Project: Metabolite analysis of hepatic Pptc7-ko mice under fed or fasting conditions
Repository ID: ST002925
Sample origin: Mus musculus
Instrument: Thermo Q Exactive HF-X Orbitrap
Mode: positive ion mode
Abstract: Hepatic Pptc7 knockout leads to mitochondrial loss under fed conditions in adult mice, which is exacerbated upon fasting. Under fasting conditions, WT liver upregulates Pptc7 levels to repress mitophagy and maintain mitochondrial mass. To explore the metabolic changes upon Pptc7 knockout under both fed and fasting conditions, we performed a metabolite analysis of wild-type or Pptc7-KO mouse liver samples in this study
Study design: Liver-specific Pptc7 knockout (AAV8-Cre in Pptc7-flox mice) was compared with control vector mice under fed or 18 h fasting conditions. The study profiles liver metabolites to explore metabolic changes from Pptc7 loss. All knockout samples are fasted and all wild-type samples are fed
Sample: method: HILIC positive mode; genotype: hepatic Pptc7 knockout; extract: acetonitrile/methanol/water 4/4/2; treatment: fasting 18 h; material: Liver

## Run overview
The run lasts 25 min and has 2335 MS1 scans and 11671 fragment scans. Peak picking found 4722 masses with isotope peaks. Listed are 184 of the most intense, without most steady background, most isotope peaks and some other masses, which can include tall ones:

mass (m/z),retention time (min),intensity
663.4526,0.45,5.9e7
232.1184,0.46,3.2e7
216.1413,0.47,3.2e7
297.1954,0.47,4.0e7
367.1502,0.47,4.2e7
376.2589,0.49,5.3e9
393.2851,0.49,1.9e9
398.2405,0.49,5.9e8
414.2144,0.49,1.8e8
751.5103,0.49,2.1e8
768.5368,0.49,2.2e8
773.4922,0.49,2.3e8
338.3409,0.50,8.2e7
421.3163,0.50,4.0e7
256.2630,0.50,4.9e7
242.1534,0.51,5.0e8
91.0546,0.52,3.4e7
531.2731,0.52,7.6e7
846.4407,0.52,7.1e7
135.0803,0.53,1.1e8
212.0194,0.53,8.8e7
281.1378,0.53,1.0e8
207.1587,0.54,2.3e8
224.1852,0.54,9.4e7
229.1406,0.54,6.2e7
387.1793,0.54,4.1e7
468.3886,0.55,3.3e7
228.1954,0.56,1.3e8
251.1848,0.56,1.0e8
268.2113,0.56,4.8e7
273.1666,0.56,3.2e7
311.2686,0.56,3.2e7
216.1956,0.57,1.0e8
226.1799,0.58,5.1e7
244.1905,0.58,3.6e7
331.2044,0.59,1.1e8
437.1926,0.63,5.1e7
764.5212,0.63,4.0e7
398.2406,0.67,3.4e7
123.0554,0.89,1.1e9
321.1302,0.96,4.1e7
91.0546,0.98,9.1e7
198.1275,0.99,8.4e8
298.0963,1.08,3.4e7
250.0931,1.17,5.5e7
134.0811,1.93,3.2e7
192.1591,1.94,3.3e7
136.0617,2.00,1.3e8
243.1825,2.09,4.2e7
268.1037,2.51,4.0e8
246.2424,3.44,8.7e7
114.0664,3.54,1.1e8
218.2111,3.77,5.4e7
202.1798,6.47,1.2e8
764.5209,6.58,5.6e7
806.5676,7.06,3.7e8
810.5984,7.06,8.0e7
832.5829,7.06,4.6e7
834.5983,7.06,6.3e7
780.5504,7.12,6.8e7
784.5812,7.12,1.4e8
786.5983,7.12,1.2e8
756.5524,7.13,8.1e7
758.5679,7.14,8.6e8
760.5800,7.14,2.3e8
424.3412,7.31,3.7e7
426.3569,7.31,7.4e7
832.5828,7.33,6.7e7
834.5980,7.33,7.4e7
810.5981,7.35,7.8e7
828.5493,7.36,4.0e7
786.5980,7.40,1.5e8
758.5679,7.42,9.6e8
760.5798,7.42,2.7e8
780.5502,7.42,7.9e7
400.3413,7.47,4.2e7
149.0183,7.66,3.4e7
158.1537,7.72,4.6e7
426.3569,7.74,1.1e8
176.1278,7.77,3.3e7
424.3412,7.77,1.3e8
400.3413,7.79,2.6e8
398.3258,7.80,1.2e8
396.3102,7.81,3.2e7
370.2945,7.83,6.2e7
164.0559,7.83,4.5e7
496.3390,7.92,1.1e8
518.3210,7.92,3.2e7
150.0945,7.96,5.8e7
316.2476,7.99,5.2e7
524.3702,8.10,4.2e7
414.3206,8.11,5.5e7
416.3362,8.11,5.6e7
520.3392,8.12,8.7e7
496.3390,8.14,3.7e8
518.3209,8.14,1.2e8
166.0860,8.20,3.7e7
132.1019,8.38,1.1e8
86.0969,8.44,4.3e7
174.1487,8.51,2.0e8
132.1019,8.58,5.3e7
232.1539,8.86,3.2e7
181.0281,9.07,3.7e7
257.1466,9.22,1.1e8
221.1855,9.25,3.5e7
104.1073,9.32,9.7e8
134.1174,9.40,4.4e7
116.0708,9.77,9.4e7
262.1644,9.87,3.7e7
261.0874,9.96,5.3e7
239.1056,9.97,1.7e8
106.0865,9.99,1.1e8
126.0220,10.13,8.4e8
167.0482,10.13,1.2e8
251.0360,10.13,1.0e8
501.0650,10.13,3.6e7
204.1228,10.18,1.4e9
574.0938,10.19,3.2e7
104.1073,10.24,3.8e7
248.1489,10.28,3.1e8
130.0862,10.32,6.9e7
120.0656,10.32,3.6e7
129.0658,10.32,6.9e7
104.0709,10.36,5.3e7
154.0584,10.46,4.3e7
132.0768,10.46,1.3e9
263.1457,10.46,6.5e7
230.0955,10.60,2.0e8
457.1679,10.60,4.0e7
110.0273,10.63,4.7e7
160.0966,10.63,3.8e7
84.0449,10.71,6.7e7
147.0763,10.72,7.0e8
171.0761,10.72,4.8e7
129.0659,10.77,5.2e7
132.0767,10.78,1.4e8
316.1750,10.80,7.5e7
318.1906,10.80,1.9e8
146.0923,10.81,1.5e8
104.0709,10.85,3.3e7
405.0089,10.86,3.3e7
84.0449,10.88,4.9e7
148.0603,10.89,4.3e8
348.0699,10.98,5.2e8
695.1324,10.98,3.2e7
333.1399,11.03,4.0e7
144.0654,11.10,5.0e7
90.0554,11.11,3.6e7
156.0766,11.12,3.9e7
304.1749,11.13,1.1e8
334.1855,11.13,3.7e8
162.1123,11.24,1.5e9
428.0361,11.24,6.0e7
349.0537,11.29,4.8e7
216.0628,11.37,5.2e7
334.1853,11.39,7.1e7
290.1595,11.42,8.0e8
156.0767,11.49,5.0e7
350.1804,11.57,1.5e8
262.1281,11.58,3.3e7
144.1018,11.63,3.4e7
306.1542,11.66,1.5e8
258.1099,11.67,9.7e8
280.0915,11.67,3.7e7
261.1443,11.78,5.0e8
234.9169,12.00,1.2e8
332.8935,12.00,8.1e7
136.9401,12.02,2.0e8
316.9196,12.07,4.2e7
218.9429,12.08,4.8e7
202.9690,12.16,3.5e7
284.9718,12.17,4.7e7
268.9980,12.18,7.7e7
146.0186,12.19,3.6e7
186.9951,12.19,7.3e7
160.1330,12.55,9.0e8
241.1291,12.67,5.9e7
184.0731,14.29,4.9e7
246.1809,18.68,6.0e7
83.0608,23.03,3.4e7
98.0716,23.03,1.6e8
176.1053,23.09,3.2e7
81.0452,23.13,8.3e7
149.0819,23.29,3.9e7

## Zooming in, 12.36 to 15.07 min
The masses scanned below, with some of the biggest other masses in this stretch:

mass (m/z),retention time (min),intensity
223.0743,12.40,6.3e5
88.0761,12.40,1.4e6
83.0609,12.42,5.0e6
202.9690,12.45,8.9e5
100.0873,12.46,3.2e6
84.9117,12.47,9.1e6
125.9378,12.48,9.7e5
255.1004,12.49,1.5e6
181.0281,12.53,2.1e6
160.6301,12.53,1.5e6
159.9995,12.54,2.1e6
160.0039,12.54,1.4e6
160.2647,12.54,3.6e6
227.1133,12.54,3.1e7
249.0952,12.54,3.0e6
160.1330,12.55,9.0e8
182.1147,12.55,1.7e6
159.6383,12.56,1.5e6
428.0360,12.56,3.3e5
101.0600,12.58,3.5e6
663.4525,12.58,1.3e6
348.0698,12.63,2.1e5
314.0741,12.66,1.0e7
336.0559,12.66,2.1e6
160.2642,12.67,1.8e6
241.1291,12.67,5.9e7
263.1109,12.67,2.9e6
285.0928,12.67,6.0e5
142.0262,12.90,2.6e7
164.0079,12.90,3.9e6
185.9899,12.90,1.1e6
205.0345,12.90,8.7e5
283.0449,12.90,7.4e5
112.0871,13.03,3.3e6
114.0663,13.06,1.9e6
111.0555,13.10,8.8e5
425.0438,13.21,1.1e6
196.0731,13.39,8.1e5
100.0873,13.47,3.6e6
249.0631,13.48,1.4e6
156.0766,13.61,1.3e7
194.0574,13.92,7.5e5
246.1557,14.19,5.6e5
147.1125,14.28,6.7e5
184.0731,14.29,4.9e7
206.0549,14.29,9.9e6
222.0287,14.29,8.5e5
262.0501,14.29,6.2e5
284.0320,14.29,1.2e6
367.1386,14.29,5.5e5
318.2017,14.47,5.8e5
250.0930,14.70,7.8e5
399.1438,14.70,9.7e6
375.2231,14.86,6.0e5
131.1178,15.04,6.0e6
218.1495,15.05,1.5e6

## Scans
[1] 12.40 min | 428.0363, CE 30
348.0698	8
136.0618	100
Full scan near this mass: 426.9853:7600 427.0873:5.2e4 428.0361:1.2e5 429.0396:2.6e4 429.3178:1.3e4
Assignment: Tentatively Adenosine 5'-diphosphate, Nc1ncnc2c1ncn2C1OC(COP(=O)(O)OP(=O)(O)O)C(O)C1O (C10H15N5O10P2, [M+H]+). Confidence 0.69. Likely class: Purine nucleotides.
Chance of each structure for C10H15N5O10P2 [M+H]+: Adenosine 5'-diphosphate, Nc1ncnc2c1ncn2C1OC(COP(=O)(O)OP(=O)(O)O)C(O)C1O (69%); Adenosine 3',5'-diphosphate, Nc1ncnc2c1ncn2C1OC(COP(=O)(O)O)C(OP(=O)(O)O)C1O (5%); not listed (26%)
Fragment ions: m/z 348.0698 C10H15N5O7P+ loss of HPO3; m/z 136.0618 C5H6N5+

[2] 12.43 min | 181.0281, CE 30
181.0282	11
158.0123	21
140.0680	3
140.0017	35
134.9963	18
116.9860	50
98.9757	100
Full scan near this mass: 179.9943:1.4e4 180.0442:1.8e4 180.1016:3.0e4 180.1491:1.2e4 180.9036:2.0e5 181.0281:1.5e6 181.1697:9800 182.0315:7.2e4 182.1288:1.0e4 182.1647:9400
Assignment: Reads as calcium adduct ion (CaC6H9N2O2+). Confidence 0.89.

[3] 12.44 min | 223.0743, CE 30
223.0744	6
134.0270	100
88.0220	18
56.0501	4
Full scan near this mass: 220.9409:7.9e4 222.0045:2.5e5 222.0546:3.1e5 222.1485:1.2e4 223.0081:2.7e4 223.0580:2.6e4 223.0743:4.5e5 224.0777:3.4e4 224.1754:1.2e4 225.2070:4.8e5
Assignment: Likely Cystathionine, NC(CCSCC(N)C(=O)O)C(=O)O (C7H14N2O4S, [M+H]+). Confidence 0.88. Likely class: Carboxylic acids and derivatives.
Chance of each structure for C7H14N2O4S [M+H]+: Cystathionine, NC(CCSCC(N)C(=O)O)C(=O)O (88%); not listed (12%)
Fragment ions: m/z 223.0744 C7H15N2O4S+ precursor; m/z 134.0270 C4H8NO2S+ loss of C3H7NO2; m/z 88.0220 C3H6NS+; m/z 56.0501 C3H6N+

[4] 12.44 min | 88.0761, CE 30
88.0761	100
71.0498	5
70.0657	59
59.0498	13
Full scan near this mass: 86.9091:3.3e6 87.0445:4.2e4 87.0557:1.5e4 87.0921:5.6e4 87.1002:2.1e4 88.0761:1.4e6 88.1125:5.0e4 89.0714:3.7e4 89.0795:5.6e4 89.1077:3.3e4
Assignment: Likely formula C4H9NO ([M+H]+, ion C4H10NO+). Confidence 0.87.
Chance of each structure for C4H9NO [M+H]+: 3-aminobut-3-en-2-ol, C=C(N)C(C)O (12%); 1-aminobut-3-en-1-ol, C=CCC(N)O (4%); 2-methylazetidin-2-ol, CC1(O)CCN1 (4%); not listed (80%)
Fragment ions: m/z 88.0761 C4H10NO+ precursor; m/z 71.0498 C4H7O+ loss of NH3; m/z 70.0657 C4H8N+ loss of H2O; m/z 59.0498 C3H7O+ loss of CH3N

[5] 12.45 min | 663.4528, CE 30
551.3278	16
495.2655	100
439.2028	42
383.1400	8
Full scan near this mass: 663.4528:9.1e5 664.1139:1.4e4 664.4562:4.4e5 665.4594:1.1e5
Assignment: Likely Tris(2,4-di-tert-butylphenyl)phosphate, CC(C)(C)c1ccc(OP(=O)(Oc2ccc(C(C)(C)C)cc2C(C)(C)C)Oc2ccc(C(C)(C)C)cc2C(C)(C)C)c(C(C)(C)C)c1 or a close isomer (C42H63O4P, [M+H]+). Confidence 0.73. Likely class: Organic phosphoric acids and derivatives.
Chance of each structure for C42H63O4P [M+H]+: Tris(2,4-di-tert-butylphenyl)phosphate, CC(C)(C)c1ccc(OP(=O)(Oc2ccc(C(C)(C)C)cc2C(C)(C)C)Oc2ccc(C(C)(C)C)cc2C(C)(C)C)c(C(C)(C)C)c1 (39%); tris(3,5-ditert-butylphenyl) phosphate, CC(C)(C)c1cc(OP(=O)(Oc2cc(C(C)(C)C)cc(C(C)(C)C)c2)Oc2cc(C(C)(C)C)cc(C(C)(C)C)c2)cc(C(C)(C)C)c1 (4%); not listed (57%)
Fragment ions: m/z 551.3278 C34H48O4P+; m/z 495.2655 C30H40O4P+; m/z 439.2028 C26H32O4P+; m/z 383.1400 C22H24O4P+

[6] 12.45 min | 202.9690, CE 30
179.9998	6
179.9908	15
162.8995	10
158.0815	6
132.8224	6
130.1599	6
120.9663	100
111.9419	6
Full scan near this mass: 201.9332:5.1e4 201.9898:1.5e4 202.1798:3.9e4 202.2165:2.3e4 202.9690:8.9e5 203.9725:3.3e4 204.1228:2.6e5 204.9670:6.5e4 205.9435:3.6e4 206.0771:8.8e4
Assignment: Reads as salt cluster ion (C2H6O6PNa2+). Confidence 0.97.

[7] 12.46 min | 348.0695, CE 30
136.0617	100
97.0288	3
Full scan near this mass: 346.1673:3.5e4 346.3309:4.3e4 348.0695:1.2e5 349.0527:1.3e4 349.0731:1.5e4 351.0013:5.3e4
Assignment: [M+H]+ of C10H14N5O7P; a weak lead is adenosine 5'-monophosphate, Nc1ncnc2c1ncn2C1OC(COP(=O)(O)O)C(O)C1O or something close to it. Confidence 0.61.
Chance of each structure for C10H14N5O7P [M+H]+: adenosine 5'-monophosphate, Nc1ncnc2c1ncn2C1OC(COP(=O)(O)O)C(O)C1O (44%); 2'-Adenylic acid, Nc1ncnc2c1ncn2C1OC(CO)C(O)C1OP(=O)(O)O (8%); 3'-AMP, Nc1ncnc2c1ncn2C1OC(CO)C(OP(=O)(O)O)C1O (5%); not listed (43%)
Fragment ions: m/z 136.0617 C5H6N5+

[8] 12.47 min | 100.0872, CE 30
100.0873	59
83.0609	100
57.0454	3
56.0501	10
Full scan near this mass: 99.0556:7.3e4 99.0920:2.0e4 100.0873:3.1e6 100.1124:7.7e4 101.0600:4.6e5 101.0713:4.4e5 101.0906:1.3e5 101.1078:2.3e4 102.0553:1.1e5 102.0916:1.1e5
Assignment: Likely formula C4H9N3 ([M+H]+, ion C4H10N3+). Confidence 0.80.
Fragment ions: m/z 100.0873 C4H10N3+ precursor; m/z 83.0609 C4H7N2+ loss of NH3; m/z 56.0501 C3H6N+ loss of CH4N2

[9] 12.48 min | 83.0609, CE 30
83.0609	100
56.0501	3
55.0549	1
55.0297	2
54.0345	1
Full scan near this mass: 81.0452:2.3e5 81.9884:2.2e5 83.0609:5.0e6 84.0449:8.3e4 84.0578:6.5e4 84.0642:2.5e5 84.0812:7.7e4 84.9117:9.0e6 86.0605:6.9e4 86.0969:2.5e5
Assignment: Best ion formula, uncertain: C4H7N2+. Confidence 0.72.
Chance of each structure for C4H6N2 [M+H]+: Fomepizole, Cc1cn[nH]c1 (7%); 4-methylimidazole, Cc1cnc[nH]1 (4%); not listed (89%)
Fragment ions: m/z 83.0609 C4H7N2+ precursor; m/z 56.0501 C3H6N+ loss of HCN; m/z 55.0297 C2H3N2+ loss of C2H4; m/z 54.0345 C3H4N+ loss of CH3N

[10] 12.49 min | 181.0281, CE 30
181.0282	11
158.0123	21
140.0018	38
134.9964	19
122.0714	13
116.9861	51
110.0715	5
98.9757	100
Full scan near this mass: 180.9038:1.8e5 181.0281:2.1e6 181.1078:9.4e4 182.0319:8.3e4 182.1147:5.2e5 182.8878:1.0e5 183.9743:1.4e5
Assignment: Reads as calcium adduct ion (CaC6H9N2O2+). Confidence 0.89.

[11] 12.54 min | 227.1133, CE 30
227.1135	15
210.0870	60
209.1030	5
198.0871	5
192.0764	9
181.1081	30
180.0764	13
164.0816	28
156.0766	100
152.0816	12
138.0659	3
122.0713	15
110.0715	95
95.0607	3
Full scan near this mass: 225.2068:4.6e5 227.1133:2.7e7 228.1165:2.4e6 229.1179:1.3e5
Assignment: Putatively Carnosine (C9H14N4O3, [M+H]+): NCCC(=O)NC(Cc1c[nH]cn1)C(=O)O. Class: Peptidomimetics.
Fragment ions: m/z 227.1135 C9H15N4O3+ precursor; m/z 210.0870 C9H12N3O3+ loss of NH3; m/z 209.1030 C9H13N4O2+ loss of H2O; m/z 198.0871 C8H12N3O3+ loss of CH3N; m/z 192.0764 C9H10N3O2+ loss of H2O + NH3; m/z 181.1081 C8H13N4O+ loss of CH2O2; m/z 180.0764 C8H10N3O2+ loss of CH5NO; m/z 164.0816 C8H10N3O+ loss of CH5NO2; m/z 156.0766 C6H10N3O2+ loss of C3H5NO; m/z 152.0816 C7H10N3O+ loss of C2H5NO2; m/z 138.0659 C6H8N3O+ loss of C3H7NO2; m/z 122.0713 C6H8N3+; m/z 110.0715 C5H8N3+ histidine immonium; m/z 95.0607 C5H7N2+

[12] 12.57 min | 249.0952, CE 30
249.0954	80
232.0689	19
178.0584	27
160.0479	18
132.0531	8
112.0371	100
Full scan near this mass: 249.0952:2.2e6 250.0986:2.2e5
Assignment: Appears at about the same time as scan 11, and together they fit one molecule, C9H14N4O3, as [M+H]+ there and [M+Na]+ here. That would make the ion C9H14N4NaO3+.
Chance of each structure for C9H14N4O3 [M+Na]+: Carnosine, NCCC(=O)NC(Cc1cnc[nH]1)C(=O)O (25%); not listed (75%)
Fragment ions: m/z 249.0954 C9H14N4NaO3+ precursor; m/z 232.0689 C9H11N3NaO3+ loss of NH3; m/z 178.0584 C6H9N3NaO2+ loss of C3H5NO; m/z 160.0479 C6H7N3NaO+ loss of C3H7NO2; m/z 132.0531 C5H7N3Na+; m/z 112.0371 C3H7NNaO2+

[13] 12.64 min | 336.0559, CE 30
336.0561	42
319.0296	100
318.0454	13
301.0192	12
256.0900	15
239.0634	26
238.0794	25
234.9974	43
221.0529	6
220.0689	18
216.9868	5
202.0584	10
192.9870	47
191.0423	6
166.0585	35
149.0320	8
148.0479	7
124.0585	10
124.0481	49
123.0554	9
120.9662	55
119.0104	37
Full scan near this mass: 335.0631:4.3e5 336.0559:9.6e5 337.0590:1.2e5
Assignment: Likely formula C8H16N3O8P ([M+Na]+, ion C8H16N3NaO8P+). Confidence 0.95.
Chance of each structure for C8H16N3O8P [M+Na]+: Phosphoribosylformylglycineamidine, NC(CNC=O)=NC1OC(COP(=O)(O)O)C(O)C1O (40%); phosphoribosylformylglycinamidine, N=C(N)CN(C=O)C1OC(COP(=O)(O)O)C(O)C1O (6%); N=C(N)CC(=O)NC1OC(COP(=O)(O)O)C(O)C1O (in silico) (4%); not listed (50%)
Fragment ions: m/z 336.0561 C8H16N3NaO8P+ precursor; m/z 319.0296 C8H13N2NaO8P+ loss of NH3; m/z 318.0454 C8H14N3NaO7P+ loss of H2O; m/z 256.0900 C8H15N3NaO5+ loss of HPO3; m/z 239.0634 C8H12N2NaO5+ loss of H4NO3P; m/z 238.0794 C8H13N3NaO4+ loss of H3PO4; m/z 234.9974 C5H9NaO7P+; m/z 221.0529 C3H14N2O7P+; m/z 216.9868 C5H7NaO6P+; m/z 202.0584 C3H13N3O5P+; m/z 192.9870 C3H7NaO6P+; m/z 166.0585 C5H9N3NaO2+; m/z 149.0320 C5H6N2NaO2+; m/z 148.0479 C5H7N3NaO+; m/z 124.0481 C3H7N3NaO+; m/z 123.0554 C6H7N2O+; m/z 119.0104 C5H4NaO2+

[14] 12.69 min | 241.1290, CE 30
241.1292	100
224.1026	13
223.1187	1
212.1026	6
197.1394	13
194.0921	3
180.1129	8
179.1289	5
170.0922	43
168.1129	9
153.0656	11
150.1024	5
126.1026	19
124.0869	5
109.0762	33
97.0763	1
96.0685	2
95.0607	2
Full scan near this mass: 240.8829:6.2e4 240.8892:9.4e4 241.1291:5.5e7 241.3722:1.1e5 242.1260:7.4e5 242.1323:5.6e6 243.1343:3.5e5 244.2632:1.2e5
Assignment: C10H16N4O3, seen as [M+H]+. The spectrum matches Anserine, Cn1cncc1CC(N=C(O)CCN)C(=O)O (MSI level 2). (Organic acids and derivatives > Peptidomimetics).
Fragment ions: m/z 241.1292 C10H17N4O3+ precursor; m/z 224.1026 C10H14N3O3+ loss of NH3; m/z 223.1187 C10H15N4O2+ loss of H2O; m/z 212.1026 C9H14N3O3+ loss of CH3N; m/z 197.1394 C9H17N4O+ loss of CO2; m/z 194.0921 C9H12N3O2+ loss of CH5NO; m/z 180.1129 C9H14N3O+ loss of CH3NO2; m/z 179.1289 C9H15N4+ loss of CH2O3; m/z 170.0922 C7H12N3O2+ loss of C3H5NO; m/z 168.1129 C8H14N3O+ loss of C2H3NO2; m/z 153.0656 C7H9N2O2+ loss of C3H8N2O; m/z 150.1024 C8H12N3+ loss of C2H5NO3; m/z 126.1026 C6H12N3+; m/z 124.0869 C6H10N3+; m/z 109.0762 C6H9N2+; m/z 97.0763 C5H9N2+; m/z 95.0607 C5H7N2+

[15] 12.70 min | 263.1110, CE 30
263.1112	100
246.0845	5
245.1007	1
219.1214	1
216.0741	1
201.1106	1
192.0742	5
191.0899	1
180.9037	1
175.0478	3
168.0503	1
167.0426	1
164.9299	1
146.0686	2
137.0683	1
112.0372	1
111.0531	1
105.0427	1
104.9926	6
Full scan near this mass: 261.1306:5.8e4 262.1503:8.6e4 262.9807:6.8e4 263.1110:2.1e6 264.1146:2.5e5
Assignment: Comes out with scan 14, and the two masses fit one molecule, C10H16N4O3, as [M+H]+ there and [M+Na]+ here. Tentatively Anserine, Cn1cncc1CC(NC(=O)CCN)C(=O)O (C10H16N4O3, [M+Na]+). Confidence 0.69. Likely class: Peptidomimetics.
Chance of each structure for C10H16N4O3 [M+Na]+: Anserine, Cn1cncc1CC(NC(=O)CCN)C(=O)O (69%); CC(NC(=O)C(N)Cc1cncn1C)C(=O)O (5%); not listed (26%)
Fragment ions: m/z 263.1112 C10H16N4NaO3+ precursor; m/z 246.0845 C10H13N3NaO3+ loss of NH3; m/z 245.1007 C10H14N4NaO2+ loss of H2O; m/z 219.1214 C9H16N4NaO+ loss of CO2; m/z 216.0741 C9H11N3NaO2+ loss of CH5NO; m/z 201.1106 C9H14N4Na+ loss of CH2O3; m/z 192.0742 C7H11N3NaO2+ loss of C3H5NO; m/z 191.0899 C7H12N4NaO+ loss of C3H4O2; m/z 175.0478 C7H8N2NaO2+ loss of C3H8N2O; m/z 167.0426 C5H8N2NaO3+ loss of C5H8N2; m/z 146.0686 C6H9N3Na+; m/z 137.0683 C5H10N2NaO+; m/z 112.0372 C3H7NNaO2+; m/z 111.0531 C3H8N2NaO+; m/z 105.0427 C4H6N2Na+

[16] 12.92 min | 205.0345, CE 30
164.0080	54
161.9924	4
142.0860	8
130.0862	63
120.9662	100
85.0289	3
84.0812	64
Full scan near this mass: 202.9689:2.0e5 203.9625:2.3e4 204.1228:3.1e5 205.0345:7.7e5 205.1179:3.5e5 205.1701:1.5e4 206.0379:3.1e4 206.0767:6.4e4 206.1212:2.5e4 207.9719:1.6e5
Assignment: Ion formula C4H11N2NaO4P+; adduct and structure open. Another ion of the same compound would help confirm this. Confidence 0.97.
Fragment ions: m/z 164.0080 C2H8NNaO4P+ loss of C2H3N; m/z 161.9924 C2H6NNaO4P+ loss of C2H5N; m/z 120.9662 H3NaO4P+ loss of C4H8N2

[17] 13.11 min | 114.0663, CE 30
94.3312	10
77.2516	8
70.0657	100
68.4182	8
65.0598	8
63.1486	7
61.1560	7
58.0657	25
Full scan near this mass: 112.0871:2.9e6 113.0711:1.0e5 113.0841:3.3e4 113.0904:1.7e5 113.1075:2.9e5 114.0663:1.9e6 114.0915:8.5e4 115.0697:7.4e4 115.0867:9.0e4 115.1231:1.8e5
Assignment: Ion formula C4H8N3O+; adduct and structure open. A better scan would help confirm this.

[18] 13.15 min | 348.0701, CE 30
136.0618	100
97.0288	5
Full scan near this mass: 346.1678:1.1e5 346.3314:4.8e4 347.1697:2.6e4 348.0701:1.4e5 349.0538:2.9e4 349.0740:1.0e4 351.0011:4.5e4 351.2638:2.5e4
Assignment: [M+H]+ of C10H14N5O7P: 3'-AMP, Nc1ncnc2c1ncn2C1OC(CO)C(OP(=O)(O)O)C1O, or an isomer much like it. Confidence 0.92. Likely class: Purine nucleotides.
Fragment ions: m/z 136.0618 C5H6N5+; m/z 97.0288 C5H5O2+

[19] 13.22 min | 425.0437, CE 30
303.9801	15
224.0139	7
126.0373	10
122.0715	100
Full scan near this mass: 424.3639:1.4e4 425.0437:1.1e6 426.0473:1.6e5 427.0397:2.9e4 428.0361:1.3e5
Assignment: Ion formula C12H19N4O7P2S+; adduct and structure open. Confidence 1.00. Likely class: Diazines.
Fragment ions: m/z 303.9801 C6H12NO7P2S+; m/z 126.0373 C6H8NS+; m/z 122.0715 C6H8N3+

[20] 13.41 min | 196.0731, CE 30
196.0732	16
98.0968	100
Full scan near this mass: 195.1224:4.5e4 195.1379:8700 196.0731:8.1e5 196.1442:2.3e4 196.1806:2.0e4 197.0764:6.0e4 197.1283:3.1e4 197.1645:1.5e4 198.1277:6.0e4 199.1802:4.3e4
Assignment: Ion formula C6H15NO4P+; adduct and structure open. Confidence 0.97. Likely class: Organic phosphoric acids and derivatives.
Fragment ions: m/z 196.0732 C6H15NO4P+ precursor; m/z 98.0968 C6H12N+ loss of H3PO4

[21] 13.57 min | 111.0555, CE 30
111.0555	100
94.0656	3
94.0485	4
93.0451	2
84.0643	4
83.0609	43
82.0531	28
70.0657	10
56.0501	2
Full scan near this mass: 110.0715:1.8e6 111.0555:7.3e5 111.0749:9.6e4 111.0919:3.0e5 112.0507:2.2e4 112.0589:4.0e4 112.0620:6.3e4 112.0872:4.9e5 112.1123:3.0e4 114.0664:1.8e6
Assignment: Likely formula C5H6N2O ([M+H]+, ion C5H7N2O+). Confidence 0.95. Likely class: Azoles.
Chance of each structure for C5H6N2O [M+H]+: Imidazole-4-acetaldehyde, O=CCc1c[nH]cn1 (47%); not listed (53%)
Fragment ions: m/z 111.0555 C5H7N2O+ precursor; m/z 83.0609 C4H7N2+ loss of CO; m/z 56.0501 C3H6N+ loss of C2HNO

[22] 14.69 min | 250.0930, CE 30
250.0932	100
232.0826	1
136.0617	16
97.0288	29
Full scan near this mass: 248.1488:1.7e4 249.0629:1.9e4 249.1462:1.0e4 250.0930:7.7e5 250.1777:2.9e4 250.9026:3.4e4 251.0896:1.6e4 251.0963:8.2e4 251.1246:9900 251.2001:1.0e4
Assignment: Ion formula C10H12N5O3+; adduct and structure open. May be an in-source fragment. Confidence 0.99.
Fragment ions: m/z 250.0932 C10H12N5O3+ precursor; m/z 136.0617 C5H6N5+; m/z 97.0288 C5H5O2+

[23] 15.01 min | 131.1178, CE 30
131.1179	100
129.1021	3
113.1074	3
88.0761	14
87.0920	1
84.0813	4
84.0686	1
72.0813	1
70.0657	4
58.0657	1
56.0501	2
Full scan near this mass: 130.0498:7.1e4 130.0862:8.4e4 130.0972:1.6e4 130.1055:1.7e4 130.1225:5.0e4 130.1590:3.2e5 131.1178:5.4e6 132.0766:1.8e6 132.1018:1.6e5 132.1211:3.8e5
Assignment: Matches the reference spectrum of 1-Piperazineethanol. Formula C6H14N2O, ion [M+H]+, structure OCCN1CCNCC1.
Fragment ions: m/z 131.1179 C6H15N2O+ precursor; m/z 113.1074 C6H13N2+ loss of H2O; m/z 88.0761 C4H10NO+ loss of C2H5N; m/z 84.0813 C5H10N+ loss of CH5NO; m/z 70.0657 C4H8N+ loss of C2H7NO; m/z 58.0657 C3H8N+ loss of C3H7NO; m/z 56.0501 C3H6N+ loss of C3H9NO

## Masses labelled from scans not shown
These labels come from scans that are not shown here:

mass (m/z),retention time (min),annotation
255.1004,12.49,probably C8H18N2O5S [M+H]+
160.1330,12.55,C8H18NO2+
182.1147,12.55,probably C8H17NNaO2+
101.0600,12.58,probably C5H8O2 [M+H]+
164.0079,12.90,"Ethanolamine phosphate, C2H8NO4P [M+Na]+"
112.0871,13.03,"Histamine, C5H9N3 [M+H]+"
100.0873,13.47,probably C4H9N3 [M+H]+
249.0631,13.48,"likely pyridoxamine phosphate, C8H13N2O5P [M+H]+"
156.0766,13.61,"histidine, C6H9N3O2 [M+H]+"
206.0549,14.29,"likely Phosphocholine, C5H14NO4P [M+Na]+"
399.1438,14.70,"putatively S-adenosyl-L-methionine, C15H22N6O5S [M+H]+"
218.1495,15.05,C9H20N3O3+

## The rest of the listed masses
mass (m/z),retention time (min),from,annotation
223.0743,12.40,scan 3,"likely Cystathionine, C7H14N2O4S [M+H]+"
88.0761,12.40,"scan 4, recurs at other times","probably C4H9NO [M+H]+ (perhaps background, or a peak's tail)"
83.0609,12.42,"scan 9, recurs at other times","tentatively C4H7N2+ (perhaps background, or a peak's tail)"
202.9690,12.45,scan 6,probably a salt cluster ion
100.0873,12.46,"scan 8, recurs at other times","probably C4H9N3 [M+H]+ (perhaps background, or a peak's tail)"
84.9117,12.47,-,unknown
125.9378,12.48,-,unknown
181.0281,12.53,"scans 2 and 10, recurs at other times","probably a calcium adduct ion (perhaps background, or a peak's tail)"
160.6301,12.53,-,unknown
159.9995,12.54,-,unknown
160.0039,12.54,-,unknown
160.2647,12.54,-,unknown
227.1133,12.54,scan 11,"putatively Carnosine, C9H14N4O3 [M+H]+"
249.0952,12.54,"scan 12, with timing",probably [M+Na]+ of the molecule that gives 227.1133 (putatively Carnosine)
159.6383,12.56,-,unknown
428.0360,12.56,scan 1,"tentatively Adenosine 5'-diphosphate, C10H15N5O10P2 [M+H]+"
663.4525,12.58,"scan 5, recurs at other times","likely Tris(2,4-di-tert-butylphenyl)phosphate or an isomer, C42H63O4P [M+H]+, usually a lab contaminant (perhaps background, or a peak's tail)"
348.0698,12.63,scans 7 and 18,"3'-AMP or an isomer, C10H14N5O7P [M+H]+"
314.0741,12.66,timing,probably [M+H]+ of the molecule that gives 336.0559 (C8H16N3O8P)
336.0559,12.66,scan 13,probably C8H16N3O8P [M+Na]+
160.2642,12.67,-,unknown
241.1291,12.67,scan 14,"putatively Anserine, C10H16N4O3 [M+H]+"
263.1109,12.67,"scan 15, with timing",probably [M+Na]+ of the molecule that gives 241.1291 (putatively Anserine)
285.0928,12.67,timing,probably [M+2Na-H]+ of the molecule that gives 241.1291 (putatively Anserine)
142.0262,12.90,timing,probably [M+H]+ of the molecule that gives 164.0079 (Ethanolamine phosphate)
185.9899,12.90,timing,probably [M+2Na-H]+ of the molecule that gives 164.0079 (Ethanolamine phosphate)
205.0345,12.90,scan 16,probably C4H11N2NaO4P+
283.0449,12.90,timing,probably [2M+H]+ of the molecule that gives 164.0079 (Ethanolamine phosphate)
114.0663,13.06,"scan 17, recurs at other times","probably C4H8N3O+ (perhaps background, or a peak's tail)"
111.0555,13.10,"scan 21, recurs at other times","probably C5H6N2O [M+H]+ (perhaps background, or a peak's tail)"
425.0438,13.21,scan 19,C12H19N4O7P2S+
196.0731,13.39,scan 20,C6H15NO4P+
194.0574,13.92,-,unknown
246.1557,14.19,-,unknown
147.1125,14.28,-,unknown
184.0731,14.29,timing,probably [M+H]+ of the molecule that gives 206.0549 (likely Phosphocholine)
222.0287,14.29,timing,probably [M+K]+ of the molecule that gives 206.0549 (likely Phosphocholine)
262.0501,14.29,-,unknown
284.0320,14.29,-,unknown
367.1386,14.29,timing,probably [2M+H]+ of the molecule that gives 206.0549 (likely Phosphocholine)
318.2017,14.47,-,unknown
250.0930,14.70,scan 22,C10H12N5O3+
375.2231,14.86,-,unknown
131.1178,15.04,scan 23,"putatively 1-Piperazineethanol, C6H14N2O [M+H]+, usually a lab contaminant"

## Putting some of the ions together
- At 12.54 min, 2 masses probably come from one molecule, putatively Carnosine (C9H14N4O3): 227.1133 [M+H]+ and 249.0952 [M+Na]+.
- At 12.66 min, 2 masses probably come from one molecule, C8H16N3O8P: 336.0559 [M+Na]+ and 314.0741 [M+H]+.
- At 12.67 min, 3 masses probably come from one molecule, putatively Anserine (C10H16N4O3): 241.1291 [M+H]+, 263.1109 [M+Na]+ and 285.0928 [M+2Na-H]+.
- At 12.90 min, 4 masses probably come from one molecule, Ethanolamine phosphate (C2H8NO4P): 164.0079 [M+Na]+, 142.0262 [M+H]+, 185.9899 [M+2Na-H]+ and 283.0449 [2M+H]+.
- At 14.29 min, 4 masses probably come from one molecule, likely Phosphocholine (C5H14NO4P): 206.0549 [M+Na]+, 184.0731 [M+H]+, 222.0287 [M+K]+ and 367.1386 [2M+H]+.